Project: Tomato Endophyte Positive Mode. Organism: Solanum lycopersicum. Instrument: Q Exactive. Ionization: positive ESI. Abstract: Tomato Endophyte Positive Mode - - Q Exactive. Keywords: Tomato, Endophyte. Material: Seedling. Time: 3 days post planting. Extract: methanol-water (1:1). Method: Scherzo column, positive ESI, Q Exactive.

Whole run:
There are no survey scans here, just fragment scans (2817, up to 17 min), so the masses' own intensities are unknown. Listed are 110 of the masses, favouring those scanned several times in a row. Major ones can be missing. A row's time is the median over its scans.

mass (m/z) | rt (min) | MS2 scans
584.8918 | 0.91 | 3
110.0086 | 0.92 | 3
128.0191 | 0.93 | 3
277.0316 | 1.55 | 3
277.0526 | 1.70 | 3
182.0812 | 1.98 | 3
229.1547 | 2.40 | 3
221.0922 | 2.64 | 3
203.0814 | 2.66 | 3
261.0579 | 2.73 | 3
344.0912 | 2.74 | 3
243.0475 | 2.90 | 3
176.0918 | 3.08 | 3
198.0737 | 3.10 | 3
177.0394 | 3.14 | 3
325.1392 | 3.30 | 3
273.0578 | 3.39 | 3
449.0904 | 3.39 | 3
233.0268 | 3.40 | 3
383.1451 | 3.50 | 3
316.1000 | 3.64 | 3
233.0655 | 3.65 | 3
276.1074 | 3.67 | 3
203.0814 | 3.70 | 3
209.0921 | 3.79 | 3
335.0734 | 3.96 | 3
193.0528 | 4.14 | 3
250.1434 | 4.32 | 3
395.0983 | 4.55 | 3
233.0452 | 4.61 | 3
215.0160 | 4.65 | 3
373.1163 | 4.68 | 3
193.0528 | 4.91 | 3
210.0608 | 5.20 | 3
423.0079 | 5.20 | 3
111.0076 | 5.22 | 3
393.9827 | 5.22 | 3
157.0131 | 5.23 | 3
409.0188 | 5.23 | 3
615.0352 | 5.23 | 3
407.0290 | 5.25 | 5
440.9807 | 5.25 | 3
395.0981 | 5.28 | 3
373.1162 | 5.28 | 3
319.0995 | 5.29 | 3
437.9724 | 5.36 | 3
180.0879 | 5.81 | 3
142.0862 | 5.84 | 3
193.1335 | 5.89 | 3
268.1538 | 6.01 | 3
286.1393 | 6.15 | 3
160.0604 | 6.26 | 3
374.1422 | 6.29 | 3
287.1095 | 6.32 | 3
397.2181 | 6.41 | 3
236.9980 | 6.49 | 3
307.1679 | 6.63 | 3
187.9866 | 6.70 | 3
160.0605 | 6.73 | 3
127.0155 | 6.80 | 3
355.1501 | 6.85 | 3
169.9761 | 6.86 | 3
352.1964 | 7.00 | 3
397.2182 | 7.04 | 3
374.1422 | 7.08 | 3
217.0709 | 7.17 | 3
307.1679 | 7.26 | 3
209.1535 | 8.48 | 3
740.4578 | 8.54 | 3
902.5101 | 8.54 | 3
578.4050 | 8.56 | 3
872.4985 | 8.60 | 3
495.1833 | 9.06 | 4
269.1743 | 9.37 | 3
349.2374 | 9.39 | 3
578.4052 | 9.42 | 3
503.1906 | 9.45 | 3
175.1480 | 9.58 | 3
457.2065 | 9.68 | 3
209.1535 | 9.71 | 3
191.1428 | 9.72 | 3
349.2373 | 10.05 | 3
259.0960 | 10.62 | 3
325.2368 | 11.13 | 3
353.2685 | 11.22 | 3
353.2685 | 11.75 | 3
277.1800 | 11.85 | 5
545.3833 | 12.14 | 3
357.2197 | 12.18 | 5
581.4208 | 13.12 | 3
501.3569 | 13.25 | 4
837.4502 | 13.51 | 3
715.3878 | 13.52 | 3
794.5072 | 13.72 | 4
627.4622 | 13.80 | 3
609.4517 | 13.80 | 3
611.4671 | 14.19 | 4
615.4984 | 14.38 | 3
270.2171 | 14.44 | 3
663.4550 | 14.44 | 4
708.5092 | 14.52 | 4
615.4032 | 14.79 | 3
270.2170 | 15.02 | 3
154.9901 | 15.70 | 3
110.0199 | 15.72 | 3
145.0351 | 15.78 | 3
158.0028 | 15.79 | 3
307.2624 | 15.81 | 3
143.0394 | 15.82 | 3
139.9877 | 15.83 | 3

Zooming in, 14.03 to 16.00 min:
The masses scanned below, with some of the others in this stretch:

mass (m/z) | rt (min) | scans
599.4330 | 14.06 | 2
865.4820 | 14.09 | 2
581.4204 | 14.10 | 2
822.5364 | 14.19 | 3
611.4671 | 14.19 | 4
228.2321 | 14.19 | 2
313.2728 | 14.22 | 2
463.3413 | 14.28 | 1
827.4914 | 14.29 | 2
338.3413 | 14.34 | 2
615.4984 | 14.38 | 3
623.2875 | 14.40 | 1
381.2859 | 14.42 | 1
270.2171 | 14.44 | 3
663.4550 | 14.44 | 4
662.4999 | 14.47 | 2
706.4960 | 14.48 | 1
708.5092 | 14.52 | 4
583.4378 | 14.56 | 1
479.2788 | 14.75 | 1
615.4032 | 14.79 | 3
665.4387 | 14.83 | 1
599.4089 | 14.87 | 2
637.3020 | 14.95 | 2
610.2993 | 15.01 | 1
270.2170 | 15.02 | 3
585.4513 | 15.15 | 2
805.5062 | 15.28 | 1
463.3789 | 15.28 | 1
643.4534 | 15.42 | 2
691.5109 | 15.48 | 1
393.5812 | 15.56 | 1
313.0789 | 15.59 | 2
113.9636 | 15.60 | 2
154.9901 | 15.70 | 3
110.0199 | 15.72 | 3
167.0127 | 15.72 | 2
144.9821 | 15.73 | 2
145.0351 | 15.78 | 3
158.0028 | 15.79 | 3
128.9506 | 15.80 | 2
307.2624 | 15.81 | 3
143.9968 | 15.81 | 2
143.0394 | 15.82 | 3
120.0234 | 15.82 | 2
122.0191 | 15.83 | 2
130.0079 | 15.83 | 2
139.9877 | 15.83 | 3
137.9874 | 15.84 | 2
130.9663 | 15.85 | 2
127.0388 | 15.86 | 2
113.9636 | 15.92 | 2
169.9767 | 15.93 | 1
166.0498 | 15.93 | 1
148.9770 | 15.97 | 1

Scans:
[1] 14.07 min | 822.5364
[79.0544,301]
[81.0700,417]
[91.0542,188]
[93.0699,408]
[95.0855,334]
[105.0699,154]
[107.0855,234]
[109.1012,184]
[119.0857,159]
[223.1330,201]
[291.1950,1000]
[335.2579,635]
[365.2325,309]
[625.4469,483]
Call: Likely formula C45H72O12 ([M+NH4]+, ion C45H76NO12+). (p = 0.75).
Peaks:
  79.0544 C6H7+
  81.0700 C6H9+
  91.0542 C7H7+
  93.0699 C7H9+
  95.0855 C7H11+
  105.0699 C8H9+
  107.0855 C8H11+
  109.1012 C8H13+
  119.0857 C9H11+
  223.1330 C13H19O3+
  291.1950 C18H27O3+
  335.2579 C21H35O3+
  365.2325 C21H33O5+
  625.4469 C39H61O6+ loss of C6H15NO6

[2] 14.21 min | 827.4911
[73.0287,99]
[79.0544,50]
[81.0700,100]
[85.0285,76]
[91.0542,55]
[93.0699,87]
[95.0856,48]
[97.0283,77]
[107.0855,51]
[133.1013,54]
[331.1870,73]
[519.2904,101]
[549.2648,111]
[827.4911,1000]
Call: Tentative composition C45H72NaO12+. Another ion of the same compound would help confirm this. (p = 0.68).
Peaks:
  73.0287 C3H5O2+
  79.0544 C6H7+
  81.0700 C6H9+
  85.0285 C4H5O2+
  91.0542 C7H7+
  93.0699 C7H9+
  95.0856 C7H11+
  97.0283 C5H5O2+
  107.0855 C8H11+
  133.1013 C10H13+
  331.1870 C18H28NaO4+
  549.2648 C27H42NaO10+
  827.4911 precursor

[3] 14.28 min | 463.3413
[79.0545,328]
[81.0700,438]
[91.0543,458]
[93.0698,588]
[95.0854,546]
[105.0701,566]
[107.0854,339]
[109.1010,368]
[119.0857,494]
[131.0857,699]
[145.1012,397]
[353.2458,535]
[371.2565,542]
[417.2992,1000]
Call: Tentative composition C28H47O5+. (p = 0.81).
Peaks:
  79.0545 C6H7+
  81.0700 C6H9+
  91.0543 C7H7+
  93.0698 C7H9+
  95.0854 C7H11+
  105.0701 C8H9+
  107.0854 C8H11+
  109.1010 C8H13+
  119.0857 C9H11+
  131.0857 C10H11+
  145.1012 C11H13+
  417.2992 C26H41O4+ loss of C2H6O

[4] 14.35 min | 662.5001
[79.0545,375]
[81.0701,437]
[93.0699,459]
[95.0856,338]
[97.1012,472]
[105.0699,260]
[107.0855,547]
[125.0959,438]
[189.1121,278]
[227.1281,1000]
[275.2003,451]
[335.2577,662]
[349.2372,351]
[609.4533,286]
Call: Formula candidates: C39H68NO7+ 0.46. Small ions: 125.0959 C8H13O+, 107.0855 C8H11+, 105.0699 C8H9+, 97.1012 C7H13+, 95.0856 C7H11+, 93.0699 C7H9+, 81.0701 C6H9+, 79.0545 C6H7+.

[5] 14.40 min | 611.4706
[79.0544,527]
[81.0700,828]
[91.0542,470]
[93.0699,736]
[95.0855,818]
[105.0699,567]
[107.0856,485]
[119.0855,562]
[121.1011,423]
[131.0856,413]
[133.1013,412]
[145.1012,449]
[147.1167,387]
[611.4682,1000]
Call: Small ions: 147.1167 C11H15+, 145.1012 C11H13+, 133.1013 C10H13+, 131.0856 C10H11+, 121.1011 C9H13+, 119.0855 C9H11+, 107.0856 C8H11+, 105.0699 C8H9+, 95.0855 C7H11+, 93.0699 C7H9+, 91.0542 C7H7+, 81.0700 C6H9+, 79.0544 C6H7+.

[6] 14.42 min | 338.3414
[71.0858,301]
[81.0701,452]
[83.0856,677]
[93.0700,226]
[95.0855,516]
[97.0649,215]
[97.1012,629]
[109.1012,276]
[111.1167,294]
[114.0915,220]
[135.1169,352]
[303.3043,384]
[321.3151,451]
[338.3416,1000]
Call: Likely formula C22H43NO ([M+H]+, ion C22H44NO+). (p = 0.98).
Peaks:
  71.0858 C5H11+
  81.0701 C6H9+
  83.0856 C6H11+
  93.0700 C7H9+
  95.0855 C7H11+
  97.0649 C6H9O+
  97.1012 C7H13+
  109.1012 C8H13+
  111.1167 C8H15+
  114.0915 C6H12NO+
  135.1169 C10H15+
  303.3043 C22H39+ loss of H2O + NH3
  321.3151 C22H41O+ loss of NH3
  338.3416 precursor

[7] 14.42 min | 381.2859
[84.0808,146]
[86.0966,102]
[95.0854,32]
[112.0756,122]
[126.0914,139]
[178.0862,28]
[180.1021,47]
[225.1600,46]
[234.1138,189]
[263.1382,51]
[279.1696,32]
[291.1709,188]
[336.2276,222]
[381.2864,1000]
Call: [M+H]+ of C20H36N4O3; best candidate, uncertain: CCCCN1C(=O)C(CC(=O)NCCCN(C)C)CC(C(=O)N(C)C)=C1C. A better scan would help confirm this. (p = 0.54).
Ranked candidates for C20H36N4O3 [M+H]+:
  54% CCCCN1C(=O)C(CC(=O)NCCCN(C)C)CC(C(=O)N(C)C)=C1C
  46% something else
Peaks:
  84.0808 C5H10N+
  86.0966 C5H12N+
  95.0854 C7H11+
  112.0756 C6H10NO+
  126.0914 C7H12NO+
  178.0862 C10H12NO2+
  180.1021 C10H14NO2+
  225.1600 C12H21N2O2+ loss of C8H16N2O
  279.1696 C15H23N2O3+ loss of C5H14N2
  336.2276 C18H30N3O3+ loss of C2H7N
  381.2864 precursor

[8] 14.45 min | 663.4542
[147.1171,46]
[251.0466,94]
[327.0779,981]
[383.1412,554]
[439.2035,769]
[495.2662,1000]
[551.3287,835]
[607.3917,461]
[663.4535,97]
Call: Formula candidates: C42H64O4P+ 0.50. Neutral losses: C4H8 to 607.3917.

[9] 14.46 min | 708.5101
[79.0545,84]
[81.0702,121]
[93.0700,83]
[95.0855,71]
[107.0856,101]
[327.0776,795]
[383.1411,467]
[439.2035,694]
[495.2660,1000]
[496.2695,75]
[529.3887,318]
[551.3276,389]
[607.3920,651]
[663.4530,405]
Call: Neutral losses: C2H7N to 663.4530. Small ions: 107.0856 C8H11+, 95.0855 C7H11+, 93.0700 C7H9+, 81.0702 C6H9+, 79.0545 C6H7+.

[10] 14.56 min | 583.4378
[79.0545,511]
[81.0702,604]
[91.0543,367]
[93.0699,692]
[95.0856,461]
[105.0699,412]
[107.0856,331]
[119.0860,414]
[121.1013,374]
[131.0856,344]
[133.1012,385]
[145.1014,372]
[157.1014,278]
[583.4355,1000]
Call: Formula candidates: C34H63O5S+ 0.13. Small ions: 157.1014 C12H13+, 145.1014 C11H13+, 133.1012 C10H13+, 131.0856 C10H11+, 121.1013 C9H13+, 119.0860 C9H11+, 107.0856 C8H11+, 105.0699 C8H9+, 95.0856 C7H11+, 93.0699 C7H9+, 91.0543 C7H7+, 81.0702 C6H9+, 79.0545 C6H7+.

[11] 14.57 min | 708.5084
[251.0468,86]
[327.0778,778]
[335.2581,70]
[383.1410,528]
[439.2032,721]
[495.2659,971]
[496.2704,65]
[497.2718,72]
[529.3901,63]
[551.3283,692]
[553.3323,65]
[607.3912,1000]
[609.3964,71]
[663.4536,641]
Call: Formula candidates: C46H66N3O3+ 0.11.

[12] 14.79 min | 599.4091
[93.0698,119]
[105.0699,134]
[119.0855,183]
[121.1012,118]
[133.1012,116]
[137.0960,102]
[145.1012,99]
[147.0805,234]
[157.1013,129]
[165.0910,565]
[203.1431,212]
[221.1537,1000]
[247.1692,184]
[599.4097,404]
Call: Tentative composition C40H55O4+. (p = 0.81).
Peaks:
  93.0698 C7H9+
  105.0699 C8H9+
  119.0855 C9H11+
  121.1012 C9H13+
  133.1012 C10H13+
  137.0960 C9H13O+
  145.1012 C11H13+
  147.0805 C10H11O+
  157.1013 C12H13+
  165.0910 C10H13O2+
  203.1431 C14H19O+
  221.1537 C14H21O2+
  247.1692 C16H23O2+
  599.4097 precursor

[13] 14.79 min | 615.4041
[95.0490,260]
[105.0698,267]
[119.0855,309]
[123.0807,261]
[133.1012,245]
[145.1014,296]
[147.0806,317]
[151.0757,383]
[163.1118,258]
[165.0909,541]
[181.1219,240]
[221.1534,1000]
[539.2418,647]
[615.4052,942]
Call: Tentative composition C40H55O5+. Another ion of the same compound would help confirm this. (p = 0.51).
Peaks:
  95.0490 C6H7O+
  105.0698 C8H9+
  119.0855 C9H11+
  123.0807 C8H11O+
  133.1012 C10H13+
  145.1014 C11H13+
  147.0806 C10H11O+
  151.0757 C9H11O2+
  163.1118 C11H15O+
  165.0909 C10H13O2+
  181.1219 C11H17O2+
  221.1534 C14H21O2+
  615.4052 precursor

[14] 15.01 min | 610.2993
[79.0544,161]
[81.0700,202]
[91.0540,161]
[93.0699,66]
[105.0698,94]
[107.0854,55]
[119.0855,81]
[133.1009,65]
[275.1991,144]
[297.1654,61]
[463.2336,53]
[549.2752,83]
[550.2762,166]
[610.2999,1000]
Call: Small ions: 133.1009 C10H13+, 119.0855 C9H11+, 107.0854 C8H11+, 105.0698 C8H9+, 93.0699 C7H9+, 91.0540 C7H7+, 81.0700 C6H9+, 79.0544 C6H7+.

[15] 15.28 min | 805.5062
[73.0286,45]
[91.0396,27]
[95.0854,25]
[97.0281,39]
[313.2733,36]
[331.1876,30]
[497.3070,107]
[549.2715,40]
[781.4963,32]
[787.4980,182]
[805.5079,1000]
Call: Neutral losses: H2O to 787.4980. Small ions: 95.0854 C7H11+, 91.0396 C3H7O3+, 73.0286 C3H5O2+.

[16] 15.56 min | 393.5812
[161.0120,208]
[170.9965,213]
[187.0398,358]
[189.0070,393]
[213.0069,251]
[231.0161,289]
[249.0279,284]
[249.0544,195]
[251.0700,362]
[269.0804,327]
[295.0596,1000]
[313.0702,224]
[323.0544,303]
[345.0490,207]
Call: Not annotated.

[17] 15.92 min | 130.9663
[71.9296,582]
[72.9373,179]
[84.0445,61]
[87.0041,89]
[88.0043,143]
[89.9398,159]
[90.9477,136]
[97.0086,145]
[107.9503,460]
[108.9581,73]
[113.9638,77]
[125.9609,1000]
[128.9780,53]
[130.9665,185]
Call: Reads as inorganic or metal-containing ion. (p = 0.80)

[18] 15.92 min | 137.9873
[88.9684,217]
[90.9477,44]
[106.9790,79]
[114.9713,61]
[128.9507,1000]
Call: Reads as inorganic or metal-containing ion. (p = 0.80)

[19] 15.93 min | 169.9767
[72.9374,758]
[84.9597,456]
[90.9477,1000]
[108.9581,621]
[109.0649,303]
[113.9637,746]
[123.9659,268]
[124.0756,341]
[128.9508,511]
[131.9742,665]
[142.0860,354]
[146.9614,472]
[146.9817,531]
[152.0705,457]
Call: Likely iron adduct ion: FeC4H6N2O2+. (p = 0.96)

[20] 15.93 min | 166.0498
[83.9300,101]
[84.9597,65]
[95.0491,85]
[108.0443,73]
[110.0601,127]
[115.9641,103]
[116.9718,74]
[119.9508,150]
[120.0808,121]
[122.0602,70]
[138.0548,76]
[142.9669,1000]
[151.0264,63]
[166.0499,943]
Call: Likely formula C8H7NO3 ([M+H]+, ion C8H8NO3+). Much of the strong signal is not assigned to this ion.

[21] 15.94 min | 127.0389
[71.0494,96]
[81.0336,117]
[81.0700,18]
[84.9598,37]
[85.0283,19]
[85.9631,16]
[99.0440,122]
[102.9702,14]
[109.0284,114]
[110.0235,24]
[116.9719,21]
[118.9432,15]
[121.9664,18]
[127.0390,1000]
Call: The ion is C6H7O3+. A better scan would help confirm this. (p = 0.98).
Peaks:
  71.0494 C4H7O+ loss of C2O2
  81.0336 C5H5O+ loss of CH2O2
  85.0283 C4H5O2+ loss of C2H2O
  99.0440 C5H7O2+ loss of CO
  109.0284 C6H5O2+ loss of H2O
  127.0390 precursor

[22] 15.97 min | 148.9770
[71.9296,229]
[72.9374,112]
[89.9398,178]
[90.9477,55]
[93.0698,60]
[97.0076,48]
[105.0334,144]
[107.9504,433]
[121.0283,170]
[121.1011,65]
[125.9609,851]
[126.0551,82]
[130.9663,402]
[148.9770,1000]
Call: Likely iron adduct ion: FeC2H7NO3+. (p = 0.97)

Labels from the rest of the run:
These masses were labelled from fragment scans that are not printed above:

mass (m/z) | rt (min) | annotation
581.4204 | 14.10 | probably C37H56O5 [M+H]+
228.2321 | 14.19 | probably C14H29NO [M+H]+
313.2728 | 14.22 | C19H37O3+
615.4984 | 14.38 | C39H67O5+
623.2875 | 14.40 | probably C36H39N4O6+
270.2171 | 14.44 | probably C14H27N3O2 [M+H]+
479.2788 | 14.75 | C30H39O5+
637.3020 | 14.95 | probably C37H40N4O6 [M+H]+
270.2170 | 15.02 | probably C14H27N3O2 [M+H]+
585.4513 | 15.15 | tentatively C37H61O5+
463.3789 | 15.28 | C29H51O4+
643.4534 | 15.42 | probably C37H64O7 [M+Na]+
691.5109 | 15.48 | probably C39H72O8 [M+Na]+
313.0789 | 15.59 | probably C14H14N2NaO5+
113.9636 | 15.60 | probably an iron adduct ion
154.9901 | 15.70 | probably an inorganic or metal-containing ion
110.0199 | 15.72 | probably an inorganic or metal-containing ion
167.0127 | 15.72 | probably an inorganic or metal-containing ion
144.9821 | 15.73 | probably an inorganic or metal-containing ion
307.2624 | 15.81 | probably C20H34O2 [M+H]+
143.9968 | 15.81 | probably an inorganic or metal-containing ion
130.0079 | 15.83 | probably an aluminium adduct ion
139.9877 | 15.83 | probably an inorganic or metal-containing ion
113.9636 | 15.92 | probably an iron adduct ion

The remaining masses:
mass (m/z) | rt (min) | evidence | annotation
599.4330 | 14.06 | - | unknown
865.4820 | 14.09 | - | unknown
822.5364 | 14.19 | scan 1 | probably C45H72O12 [M+NH4]+
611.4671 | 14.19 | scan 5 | unknown
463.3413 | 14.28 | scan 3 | tentatively C28H47O5+
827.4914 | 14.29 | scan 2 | tentatively C45H72NaO12+
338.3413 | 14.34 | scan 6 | probably C22H43NO [M+H]+
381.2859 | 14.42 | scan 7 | tentatively CCCCN1C(=O)C(CC(=O)NCCCN(C)C)CC(C(=O)N(C)C)=C1C, C20H36N4O3 [M+H]+
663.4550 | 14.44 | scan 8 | unknown
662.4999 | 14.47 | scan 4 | unknown
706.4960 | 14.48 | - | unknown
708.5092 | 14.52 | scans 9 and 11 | unknown
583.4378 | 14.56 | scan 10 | unknown
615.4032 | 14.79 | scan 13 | tentatively C40H55O5+
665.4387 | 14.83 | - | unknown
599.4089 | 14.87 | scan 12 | tentatively C40H55O4+
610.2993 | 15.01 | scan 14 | unknown
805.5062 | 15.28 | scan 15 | unknown
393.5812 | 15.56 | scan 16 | unknown
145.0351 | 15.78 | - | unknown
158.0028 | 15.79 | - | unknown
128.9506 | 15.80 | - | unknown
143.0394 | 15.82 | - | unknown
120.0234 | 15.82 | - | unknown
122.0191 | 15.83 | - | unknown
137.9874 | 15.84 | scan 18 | probably an inorganic or metal-containing ion
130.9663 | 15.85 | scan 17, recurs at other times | probably an inorganic or metal-containing ion (perhaps background, or a peak's tail)
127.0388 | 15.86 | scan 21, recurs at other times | probably C6H7O3+ (perhaps background, or a peak's tail)
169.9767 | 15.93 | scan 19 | probably an iron adduct ion
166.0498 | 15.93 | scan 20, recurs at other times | probably C8H7NO3 [M+H]+ (the spectrum may be mixed) (perhaps background, or a peak's tail)
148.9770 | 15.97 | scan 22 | probably an iron adduct ion